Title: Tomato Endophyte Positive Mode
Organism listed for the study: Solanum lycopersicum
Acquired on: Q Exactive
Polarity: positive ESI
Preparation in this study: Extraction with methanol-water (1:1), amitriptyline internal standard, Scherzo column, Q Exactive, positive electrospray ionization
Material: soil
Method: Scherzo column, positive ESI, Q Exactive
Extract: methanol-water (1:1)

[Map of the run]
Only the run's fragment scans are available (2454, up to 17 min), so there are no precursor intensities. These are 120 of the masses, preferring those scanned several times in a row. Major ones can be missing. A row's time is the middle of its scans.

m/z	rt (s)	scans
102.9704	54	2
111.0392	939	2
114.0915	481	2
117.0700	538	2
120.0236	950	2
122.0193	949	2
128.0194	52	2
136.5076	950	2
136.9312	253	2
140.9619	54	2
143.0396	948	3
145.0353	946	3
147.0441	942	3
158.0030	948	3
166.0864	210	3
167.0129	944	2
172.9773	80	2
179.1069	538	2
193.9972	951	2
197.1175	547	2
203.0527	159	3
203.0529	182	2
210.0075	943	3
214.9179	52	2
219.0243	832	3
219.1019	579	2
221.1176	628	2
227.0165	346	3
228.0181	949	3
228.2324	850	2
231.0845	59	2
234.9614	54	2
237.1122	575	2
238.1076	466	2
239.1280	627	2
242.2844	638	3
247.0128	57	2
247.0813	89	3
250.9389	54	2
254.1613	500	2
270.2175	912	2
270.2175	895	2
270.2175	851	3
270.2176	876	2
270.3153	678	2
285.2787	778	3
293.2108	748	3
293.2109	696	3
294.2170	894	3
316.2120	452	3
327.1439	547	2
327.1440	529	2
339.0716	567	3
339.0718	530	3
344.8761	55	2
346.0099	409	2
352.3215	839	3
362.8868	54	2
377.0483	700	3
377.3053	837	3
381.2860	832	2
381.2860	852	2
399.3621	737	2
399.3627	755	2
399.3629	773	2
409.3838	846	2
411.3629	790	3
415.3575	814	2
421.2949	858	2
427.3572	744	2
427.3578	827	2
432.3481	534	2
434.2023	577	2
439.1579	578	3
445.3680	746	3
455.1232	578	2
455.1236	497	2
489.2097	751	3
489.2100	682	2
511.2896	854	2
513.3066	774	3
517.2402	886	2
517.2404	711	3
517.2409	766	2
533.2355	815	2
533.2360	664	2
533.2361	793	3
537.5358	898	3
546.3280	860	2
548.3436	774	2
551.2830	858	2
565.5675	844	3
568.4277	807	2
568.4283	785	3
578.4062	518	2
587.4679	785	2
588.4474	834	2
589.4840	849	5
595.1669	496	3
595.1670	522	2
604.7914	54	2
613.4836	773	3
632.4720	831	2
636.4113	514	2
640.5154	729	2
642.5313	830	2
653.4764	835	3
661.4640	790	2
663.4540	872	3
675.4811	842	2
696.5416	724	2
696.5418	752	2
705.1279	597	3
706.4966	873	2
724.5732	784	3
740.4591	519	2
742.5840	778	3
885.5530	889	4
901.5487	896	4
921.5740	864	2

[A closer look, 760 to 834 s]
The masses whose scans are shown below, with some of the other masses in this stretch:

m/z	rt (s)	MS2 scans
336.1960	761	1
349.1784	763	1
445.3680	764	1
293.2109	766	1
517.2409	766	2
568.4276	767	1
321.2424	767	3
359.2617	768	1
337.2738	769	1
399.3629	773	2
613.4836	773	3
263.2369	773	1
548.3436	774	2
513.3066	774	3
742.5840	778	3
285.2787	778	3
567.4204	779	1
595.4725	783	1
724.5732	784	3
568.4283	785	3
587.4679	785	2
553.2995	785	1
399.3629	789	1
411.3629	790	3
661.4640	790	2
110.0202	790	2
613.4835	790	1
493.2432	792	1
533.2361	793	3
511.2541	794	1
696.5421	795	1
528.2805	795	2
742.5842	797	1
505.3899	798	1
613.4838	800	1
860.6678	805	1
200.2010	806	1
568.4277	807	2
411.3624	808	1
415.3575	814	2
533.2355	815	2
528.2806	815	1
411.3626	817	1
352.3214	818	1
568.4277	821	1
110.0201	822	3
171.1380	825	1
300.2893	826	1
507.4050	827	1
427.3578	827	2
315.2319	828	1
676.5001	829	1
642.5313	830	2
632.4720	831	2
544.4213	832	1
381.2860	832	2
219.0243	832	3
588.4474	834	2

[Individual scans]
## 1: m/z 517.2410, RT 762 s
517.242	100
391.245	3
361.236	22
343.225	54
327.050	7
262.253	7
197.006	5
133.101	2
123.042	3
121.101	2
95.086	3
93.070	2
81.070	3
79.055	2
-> C26H38NaO9+; most likely C26H38O9 as [M+Na]+. No structure assigned.
Peaks:
  517.242 precursor
  361.236 C20H34NaO4+
  343.225 C20H32NaO3+
  197.006 C6H6NaO6+
  133.101 C10H13+
  123.042 C5H8NaO2+
  121.101 C9H13+
  95.086 C7H11+
  93.070 C7H9+
  81.070 C6H9+
  79.055 C6H7+

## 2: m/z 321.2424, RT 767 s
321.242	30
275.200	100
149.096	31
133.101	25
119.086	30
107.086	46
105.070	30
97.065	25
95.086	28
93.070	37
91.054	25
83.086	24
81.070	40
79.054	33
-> A weak lead: FA 18:4;O ethyl ester, C20H32O3, [M+H]+.
Peaks:
  321.242 precursor
  275.200 C18H27O2+ (C2H6O lost)
  149.096 C10H13O+
  133.101 C10H13+
  119.086 C9H11+
  107.086 C8H11+
  105.070 C8H9+
  97.065 C6H9O+
  95.086 C7H11+
  93.070 C7H9+
  91.054 C7H7+
  83.086 C6H11+
  81.070 C6H9+
  79.054 C6H7+

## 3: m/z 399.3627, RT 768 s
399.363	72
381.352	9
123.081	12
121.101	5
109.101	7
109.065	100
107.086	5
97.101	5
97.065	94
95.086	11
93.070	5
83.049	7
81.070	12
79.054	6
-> [M+H]+ of C28H46O; best candidate, uncertain: campest-4-en-3-one, CC(C)C(C)CCC(C)C1CCC2C3CCC4=CC(=O)CCC4(C)C3CCC12C. Class: Steroids and steroid derivatives.
Structure candidates for C28H46O [M+H]+, most likely first:
  campest-4-en-3-one, CC(C)C(C)CCC(C)C1CCC2C3CCC4=CC(=O)CCC4(C)C3CCC12C, p=70%
  CCC(C)CCCC(C)C1CCC2C3CCC4=CC(=O)CCC4(C)C3CCC12C, p=3%
  none of these, p=27%
Peaks:
  399.363 precursor
  381.352 C28H45+ (H2O lost)
  123.081 C8H11O+
  121.101 C9H13+
  109.101 C8H13+
  109.065 C7H9O+
  107.086 C8H11+
  97.101 C7H13+
  97.065 C6H9O+
  95.086 C7H11+
  93.070 C7H9+
  83.049 C5H7O+
  81.070 C6H9+
  79.054 C6H7+

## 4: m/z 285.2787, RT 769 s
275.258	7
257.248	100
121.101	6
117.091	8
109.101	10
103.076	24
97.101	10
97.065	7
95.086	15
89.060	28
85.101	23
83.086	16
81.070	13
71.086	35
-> A weak lead: FA 16:0 ethyl ester, C18H36O2, [M+H]+.
Peaks:
  257.248 C16H33O2+ (C2H4 lost)
  121.101 C9H13+
  117.091 C6H13O2+
  109.101 C8H13+
  103.076 C5H11O2+
  97.101 C7H13+
  97.065 C6H9O+
  95.086 C7H11+
  85.101 C6H13+
  83.086 C6H11+
  81.070 C6H9+
  71.086 C5H11+

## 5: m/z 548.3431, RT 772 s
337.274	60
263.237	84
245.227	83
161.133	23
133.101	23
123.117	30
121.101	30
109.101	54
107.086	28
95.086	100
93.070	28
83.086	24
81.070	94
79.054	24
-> C27H50NO10+; most likely C27H46O10 as [M+NH4]+. No structure assigned. Class: Fatty Acyls.
Peaks:
  337.274 C21H37O3+
  263.237 C18H31O+
  245.227 C18H29+
  161.133 C12H17+
  133.101 C10H13+
  123.117 C9H15+
  121.101 C9H13+
  109.101 C8H13+
  107.086 C8H11+
  95.086 C7H11+
  93.070 C7H9+
  83.086 C6H11+
  81.070 C6H9+
  79.054 C6H7+

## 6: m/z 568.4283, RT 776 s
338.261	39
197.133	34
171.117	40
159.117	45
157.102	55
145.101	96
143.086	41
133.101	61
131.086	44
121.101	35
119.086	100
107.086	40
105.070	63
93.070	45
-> Fragments with one fitting formula: 171.117 C13H15+, 159.117 C12H15+, 157.102 C12H13+, 145.101 C11H13+, 143.086 C11H11+, 133.101 C10H13+, 131.086 C10H11+, 121.101 C9H13+, 119.086 C9H11+, 107.086 C8H11+, 105.070 C8H9+, 93.070 C7H9+. Tentative formulas, best first: C36H59NO2P+, score 0.10. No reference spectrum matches.

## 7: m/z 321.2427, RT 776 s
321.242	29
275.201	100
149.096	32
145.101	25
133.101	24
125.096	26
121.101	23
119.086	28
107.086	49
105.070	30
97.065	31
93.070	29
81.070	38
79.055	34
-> A weak lead: FA 18:4;O ethyl ester, C20H32O3, [M+H]+.
Peaks:
  321.242 precursor
  275.201 C18H27O2+ (C2H6O lost)
  149.096 C10H13O+
  145.101 C11H13+
  133.101 C10H13+
  125.096 C8H13O+
  121.101 C9H13+
  119.086 C9H11+
  107.086 C8H11+
  105.070 C8H9+
  97.065 C6H9O+
  93.070 C7H9+
  81.070 C6H9+
  79.055 C6H7+

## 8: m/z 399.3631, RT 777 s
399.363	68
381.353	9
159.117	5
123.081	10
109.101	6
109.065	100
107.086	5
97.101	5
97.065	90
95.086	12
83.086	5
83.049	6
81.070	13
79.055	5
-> [M+H]+ of C28H46O; best candidate, uncertain: campest-4-en-3-one, CC(C)C(C)CCC(C)C1CCC2C3CCC4=CC(=O)CCC4(C)C3CCC12C. Class: Steroids and steroid derivatives.
Structure candidates for C28H46O [M+H]+, most likely first:
  campest-4-en-3-one, CC(C)C(C)CCC(C)C1CCC2C3CCC4=CC(=O)CCC4(C)C3CCC12C, p=70%
  CCC(C)CCCC(C)C1CCC2C3CCC4=CC(=O)CCC4(C)C3CCC12C, p=3%
  none of these, p=27%
Peaks:
  399.363 precursor
  381.353 C28H45+ (H2O lost)
  159.117 C12H15+
  123.081 C8H11O+
  109.101 C8H13+
  109.065 C7H9O+
  107.086 C8H11+
  97.101 C7H13+
  97.065 C6H9O+
  95.086 C7H11+
  83.086 C6H11+
  83.049 C5H7O+
  81.070 C6H9+
  79.055 C6H7+

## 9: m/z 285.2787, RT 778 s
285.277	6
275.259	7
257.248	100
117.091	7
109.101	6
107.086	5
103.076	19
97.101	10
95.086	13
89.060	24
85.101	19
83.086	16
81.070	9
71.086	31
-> A weak lead: FA 16:0 ethyl ester, C18H36O2, [M+H]+.
Peaks:
  285.277 precursor
  257.248 C16H33O2+ (C2H4 lost)
  117.091 C6H13O2+
  109.101 C8H13+
  107.086 C8H11+
  103.076 C5H11O2+
  97.101 C7H13+
  95.086 C7H11+
  85.101 C6H13+
  83.086 C6H11+
  81.070 C6H9+
  71.086 C5H11+

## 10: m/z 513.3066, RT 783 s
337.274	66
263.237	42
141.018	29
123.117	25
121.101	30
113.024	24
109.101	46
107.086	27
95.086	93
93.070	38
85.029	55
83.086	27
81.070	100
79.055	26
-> Elutes with scan 5, and together they fit one molecule, C27H46O10, as [M+NH4]+ there and [M+H-H2O]+ here. [M+H-H2O]+ of C27H46O10; a weak lead is CCCCCCCCC=CCCCCCCCC(=O)OCC(O)COC(=O)CC(O)(CC(=O)O)C(=O)O or something close to it. Class: Fatty Acyls.
Peaks:
  337.274 C21H37O3+
  263.237 C18H31O+
  141.018 C6H5O4+
  123.117 C9H15+
  121.101 C9H13+
  113.024 C5H5O3+
  109.101 C8H13+
  107.086 C8H11+
  95.086 C7H11+
  93.070 C7H9+
  85.029 C4H5O2+
  83.086 C6H11+
  81.070 C6H9+
  79.055 C6H7+

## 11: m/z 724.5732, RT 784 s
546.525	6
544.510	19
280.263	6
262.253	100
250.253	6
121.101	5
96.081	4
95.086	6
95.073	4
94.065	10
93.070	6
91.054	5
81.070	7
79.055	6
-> Likely the lipid HexCer 36:3;O2 (C42H77NO8, [M+H]+).
Peaks:
  546.525 C36H68NO2+
  544.510 C36H66NO2+
  280.263 C18H34NO+
  262.253 C18H32N+
  250.253 C17H32N+
  121.101 C9H13+
  96.081 C6H10N+
  95.086 C7H11+
  94.065 C6H8N+
  93.070 C7H9+
  91.054 C7H7+
  81.070 C6H9+
  79.055 C6H7+

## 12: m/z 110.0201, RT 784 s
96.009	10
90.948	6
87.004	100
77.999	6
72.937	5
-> Likely inorganic or metal-containing ion.

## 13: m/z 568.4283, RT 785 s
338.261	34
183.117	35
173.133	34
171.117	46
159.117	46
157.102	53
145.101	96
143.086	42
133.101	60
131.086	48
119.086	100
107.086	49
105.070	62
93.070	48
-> Fragments with one fitting formula: 173.133 C13H17+, 171.117 C13H15+, 159.117 C12H15+, 157.102 C12H13+, 145.101 C11H13+, 143.086 C11H11+, 133.101 C10H13+, 131.086 C10H11+, 119.086 C9H11+, 107.086 C8H11+, 105.070 C8H9+, 93.070 C7H9+. Tentative formulas, best first: C36H59NO2P+, score 0.09. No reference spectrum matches.

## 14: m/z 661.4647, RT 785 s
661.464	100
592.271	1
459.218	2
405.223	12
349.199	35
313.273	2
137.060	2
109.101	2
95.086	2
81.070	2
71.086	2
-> C37H66NaO8+; most likely C37H66O8 as [M+Na]+. No structure assigned. Class: Fatty Acyls.
Structure candidates for C37H66O8 [M+Na]+, most likely first:
  CCCCCC(O)C=CC1C(O)CC(O)C1CC=CCC(=O)OCC(O)COC(=O)CCCCCCCCCCCCC(C)C, p=16%
  CCCCCCCCCCCCCCCC(=O)OCC(O)COC(=O)CC=CCC1C(O)CC(O)C1C=CC(O)CCCCC, p=9%
  CCCCCC(O)C=CC1C(O)CC(O)C1CC=CCC(=O)OC(CO)COC(=O)CCCCCCCCCCCCC(C)C, p=3%
  CCCCCCCCCCCCCCCC(=O)OCC(CO)OC(=O)CC=CCC1C(O)CC(O)C1C=CC(O)CCCCC, p=3%
  none of these, p=69%
Peaks:
  661.464 precursor
  405.223 C21H34NaO6+
  349.199 C18H30NaO5+
  313.273 C19H37O3+
  137.060 C8H9O2+
  109.101 C8H13+
  95.086 C7H11+
  81.070 C6H9+
  71.086 C5H11+

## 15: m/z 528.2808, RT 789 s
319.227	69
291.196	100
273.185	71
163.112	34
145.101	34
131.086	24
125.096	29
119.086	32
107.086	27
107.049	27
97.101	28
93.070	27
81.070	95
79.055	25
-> Tentative formulas, best first: C26H42NO10+, score 0.65. If C26H42NO10+: fragment formulas: 319.227 C20H31O3+, 291.196 C18H27O3+, 273.185 C18H25O2+, 163.112 C11H15O+, 145.101 C11H13+, 131.086 C10H11+, 125.096 C8H13O+, 119.086 C9H11+, 107.086 C8H11+, 107.049 C7H7O+, 97.101 C7H13+, 93.070 C7H9+, 81.070 C6H9+, 79.055 C6H7+. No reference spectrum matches.

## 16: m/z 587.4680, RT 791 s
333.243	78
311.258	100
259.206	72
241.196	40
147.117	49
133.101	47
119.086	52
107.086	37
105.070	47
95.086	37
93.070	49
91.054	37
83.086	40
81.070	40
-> Tentative composition C37H63O5+.
Peaks:
  333.243 C21H33O3+
  311.258 C19H35O3+
  259.206 C18H27O+
  241.196 C18H25+
  147.117 C11H15+
  133.101 C10H13+
  119.086 C9H11+
  107.086 C8H11+
  105.070 C8H9+
  95.086 C7H11+
  93.070 C7H9+
  91.054 C7H7+
  83.086 C6H11+
  81.070 C6H9+

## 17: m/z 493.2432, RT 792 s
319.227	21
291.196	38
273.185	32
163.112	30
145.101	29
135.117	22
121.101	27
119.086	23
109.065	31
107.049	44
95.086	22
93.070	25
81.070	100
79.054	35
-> Tentative composition C26H37O9+.
Peaks:
  319.227 C20H31O3+
  291.196 C18H27O3+
  273.185 C18H25O2+
  163.112 C11H15O+
  145.101 C11H13+
  135.117 C10H15+
  121.101 C9H13+
  119.086 C9H11+
  109.065 C7H9O+
  107.049 C7H7O+
  95.086 C7H11+
  93.070 C7H9+
  81.070 C6H9+
  79.054 C6H7+

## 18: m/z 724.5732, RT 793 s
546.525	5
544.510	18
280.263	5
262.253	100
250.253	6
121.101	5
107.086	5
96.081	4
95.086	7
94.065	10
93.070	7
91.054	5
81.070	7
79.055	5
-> Likely the lipid HexCer 36:3;O2 (C42H77NO8, [M+H]+).
Peaks:
  546.525 C36H68NO2+
  544.510 C36H66NO2+
  280.263 C18H34NO+
  262.253 C18H32N+
  250.253 C17H32N+
  121.101 C9H13+
  107.086 C8H11+
  96.081 C6H10N+
  95.086 C7H11+
  94.065 C6H8N+
  93.070 C7H9+
  91.054 C7H7+
  81.070 C6H9+
  79.055 C6H7+

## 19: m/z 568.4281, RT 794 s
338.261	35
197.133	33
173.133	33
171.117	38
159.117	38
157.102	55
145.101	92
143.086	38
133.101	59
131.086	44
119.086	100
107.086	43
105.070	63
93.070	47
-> Fragments with one fitting formula: 173.133 C13H17+, 171.117 C13H15+, 159.117 C12H15+, 157.102 C12H13+, 145.101 C11H13+, 143.086 C11H11+, 133.101 C10H13+, 131.086 C10H11+, 119.086 C9H11+, 107.086 C8H11+, 105.070 C8H9+, 93.070 C7H9+. Tentative formulas, best first: C36H59NO2P+, score 0.11. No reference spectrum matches.

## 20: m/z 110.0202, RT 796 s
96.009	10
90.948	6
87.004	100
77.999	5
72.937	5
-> Likely inorganic or metal-containing ion.

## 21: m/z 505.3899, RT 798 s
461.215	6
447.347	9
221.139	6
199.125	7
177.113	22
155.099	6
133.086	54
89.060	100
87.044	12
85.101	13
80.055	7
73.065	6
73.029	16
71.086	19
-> Fragments with one fitting formula: 89.060 C4H9O2+, 87.044 C4H7O2+, 85.101 C6H13+, 73.065 C4H9O+, 73.029 C3H5O2+, 71.086 C5H11+. No formula scored well. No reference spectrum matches.

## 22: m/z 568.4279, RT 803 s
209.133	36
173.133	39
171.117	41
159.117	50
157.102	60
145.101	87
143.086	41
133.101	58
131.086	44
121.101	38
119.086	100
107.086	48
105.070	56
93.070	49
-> Fragments with one fitting formula: 173.133 C13H17+, 171.117 C13H15+, 159.117 C12H15+, 157.102 C12H13+, 145.101 C11H13+, 143.086 C11H11+, 133.101 C10H13+, 131.086 C10H11+, 121.101 C9H13+, 119.086 C9H11+, 107.086 C8H11+, 105.070 C8H9+, 93.070 C7H9+. Tentative formulas, best first: C36H59NO2P+, score 0.09. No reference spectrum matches.

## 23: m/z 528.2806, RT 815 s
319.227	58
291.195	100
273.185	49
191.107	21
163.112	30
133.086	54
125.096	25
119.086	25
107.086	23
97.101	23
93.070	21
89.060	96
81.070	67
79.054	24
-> C26H42NO10+; most likely C26H38O10 as [M+NH4]+. No structure assigned. Another ion of the same compound would help confirm this.
Peaks:
  319.227 C20H31O3+
  291.195 C18H27O3+
  273.185 C18H25O2+
  191.107 C12H15O2+
  163.112 C11H15O+
  133.086 C6H13O3+
  125.096 C8H13O+
  119.086 C9H11+
  107.086 C8H11+
  97.101 C7H13+
  93.070 C7H9+
  89.060 C4H9O2+
  81.070 C6H9+
  79.054 C6H7+

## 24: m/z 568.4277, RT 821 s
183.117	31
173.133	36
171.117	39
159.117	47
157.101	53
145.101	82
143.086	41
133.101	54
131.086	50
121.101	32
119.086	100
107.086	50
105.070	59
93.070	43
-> Fragments with one fitting formula: 173.133 C13H17+, 171.117 C13H15+, 159.117 C12H15+, 157.101 C12H13+, 145.101 C11H13+, 143.086 C11H11+, 133.101 C10H13+, 131.086 C10H11+, 121.101 C9H13+, 119.086 C9H11+, 107.086 C8H11+, 105.070 C8H9+, 93.070 C7H9+. Tentative formulas, best first: C36H59NO2P+, score 0.10. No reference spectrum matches.

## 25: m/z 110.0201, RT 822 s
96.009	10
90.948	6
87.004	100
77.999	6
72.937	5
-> Likely inorganic or metal-containing ion.

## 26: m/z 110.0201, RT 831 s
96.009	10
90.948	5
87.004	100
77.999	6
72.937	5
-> Likely inorganic or metal-containing ion.

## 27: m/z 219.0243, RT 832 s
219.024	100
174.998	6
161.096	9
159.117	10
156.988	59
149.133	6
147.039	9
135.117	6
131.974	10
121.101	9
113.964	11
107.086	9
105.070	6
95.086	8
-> Reads as iron adduct ion (FeC6H15N2OS+). This scan alone may not settle the call.

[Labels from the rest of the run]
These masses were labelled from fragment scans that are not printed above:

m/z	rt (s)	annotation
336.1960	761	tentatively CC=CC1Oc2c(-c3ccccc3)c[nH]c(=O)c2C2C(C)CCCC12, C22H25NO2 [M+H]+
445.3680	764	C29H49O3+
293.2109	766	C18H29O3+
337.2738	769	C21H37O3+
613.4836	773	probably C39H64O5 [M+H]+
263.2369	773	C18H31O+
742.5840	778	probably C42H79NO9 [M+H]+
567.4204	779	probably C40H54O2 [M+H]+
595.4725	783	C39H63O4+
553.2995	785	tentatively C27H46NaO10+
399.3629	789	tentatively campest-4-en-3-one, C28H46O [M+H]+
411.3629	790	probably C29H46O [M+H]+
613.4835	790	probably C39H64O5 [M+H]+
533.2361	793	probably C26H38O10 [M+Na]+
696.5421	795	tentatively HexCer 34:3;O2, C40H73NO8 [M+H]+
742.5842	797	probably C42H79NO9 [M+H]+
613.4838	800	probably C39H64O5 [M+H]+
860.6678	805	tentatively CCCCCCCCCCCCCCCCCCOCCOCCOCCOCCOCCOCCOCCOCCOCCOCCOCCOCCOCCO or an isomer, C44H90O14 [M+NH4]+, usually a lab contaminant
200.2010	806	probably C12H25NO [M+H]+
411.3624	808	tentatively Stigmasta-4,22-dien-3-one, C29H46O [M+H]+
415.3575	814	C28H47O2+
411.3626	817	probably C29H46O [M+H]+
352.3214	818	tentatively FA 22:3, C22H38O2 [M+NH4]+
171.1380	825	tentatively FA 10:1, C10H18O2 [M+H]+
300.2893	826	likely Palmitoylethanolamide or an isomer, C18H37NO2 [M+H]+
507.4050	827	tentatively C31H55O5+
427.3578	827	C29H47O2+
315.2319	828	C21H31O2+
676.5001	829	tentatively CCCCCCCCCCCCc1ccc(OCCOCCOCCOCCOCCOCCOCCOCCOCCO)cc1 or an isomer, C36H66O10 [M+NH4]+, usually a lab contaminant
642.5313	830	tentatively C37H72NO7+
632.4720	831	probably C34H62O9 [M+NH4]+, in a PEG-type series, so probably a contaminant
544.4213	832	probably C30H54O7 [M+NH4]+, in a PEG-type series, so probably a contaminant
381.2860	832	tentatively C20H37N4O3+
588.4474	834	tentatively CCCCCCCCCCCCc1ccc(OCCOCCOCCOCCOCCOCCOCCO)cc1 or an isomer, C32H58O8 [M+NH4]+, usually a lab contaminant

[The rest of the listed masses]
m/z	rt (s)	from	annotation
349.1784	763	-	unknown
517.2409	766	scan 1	probably C26H38O9 [M+Na]+
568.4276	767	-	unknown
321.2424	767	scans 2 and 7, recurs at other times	tentatively FA 18:4;O ethyl ester, C20H32O3 [M+H]+ (perhaps background, or a peak's tail)
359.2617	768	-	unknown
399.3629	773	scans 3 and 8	tentatively campest-4-en-3-one, C28H46O [M+H]+
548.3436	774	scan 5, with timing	probably [M+NH4]+ of the molecule that gives 513.3066 (C27H46O10)
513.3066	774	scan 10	tentatively CCCCCCCCC=CCCCCCCCC(=O)OCC(O)COC(=O)CC(O)(CC(=O)O)C(=O)O or an isomer, C27H46O10 [M+H-H2O]+
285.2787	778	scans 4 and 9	tentatively FA 16:0 ethyl ester, C18H36O2 [M+H]+
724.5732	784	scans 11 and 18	likely HexCer 36:3;O2, C42H77NO8 [M+H]+
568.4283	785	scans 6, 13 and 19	unknown
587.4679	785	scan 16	tentatively C37H63O5+
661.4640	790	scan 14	probably C37H66O8 [M+Na]+
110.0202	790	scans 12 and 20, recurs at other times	probably an inorganic or metal-containing ion (perhaps background, or a peak's tail)
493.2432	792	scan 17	tentatively C26H37O9+
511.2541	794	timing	probably [M+H]+ of the molecule that gives 533.2361 (C26H38O10)
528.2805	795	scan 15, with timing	probably [M+NH4]+ of the molecule that gives 533.2361 (C26H38O10)
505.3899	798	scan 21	unknown
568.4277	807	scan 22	unknown
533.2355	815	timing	probably [M+Na]+ of the molecule that gives 528.2806 (C26H38O10)
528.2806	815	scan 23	probably C26H38O10 [M+NH4]+
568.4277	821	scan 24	unknown
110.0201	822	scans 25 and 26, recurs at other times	probably an inorganic or metal-containing ion (perhaps background, or a peak's tail)
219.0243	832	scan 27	probably an iron adduct ion

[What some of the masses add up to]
- At 774 s, 2 masses probably come from one molecule, tentatively CCCCCCCCC=CCCCCCCCC(=O)OCC(O)COC(=O)CC(O)(CC(=O)O)C(=O)O or an isomer (C27H46O10): 513.3066 [M+H-H2O]+ and 548.3436 [M+NH4]+.
- At 793 s, 3 masses probably come from one molecule, C26H38O10: 533.2361 [M+Na]+, 511.2541 [M+H]+ and 528.2805 [M+NH4]+.
- At 815 s, 2 masses probably come from one molecule, C26H38O10: 528.2806 [M+NH4]+ and 533.2355 [M+Na]+.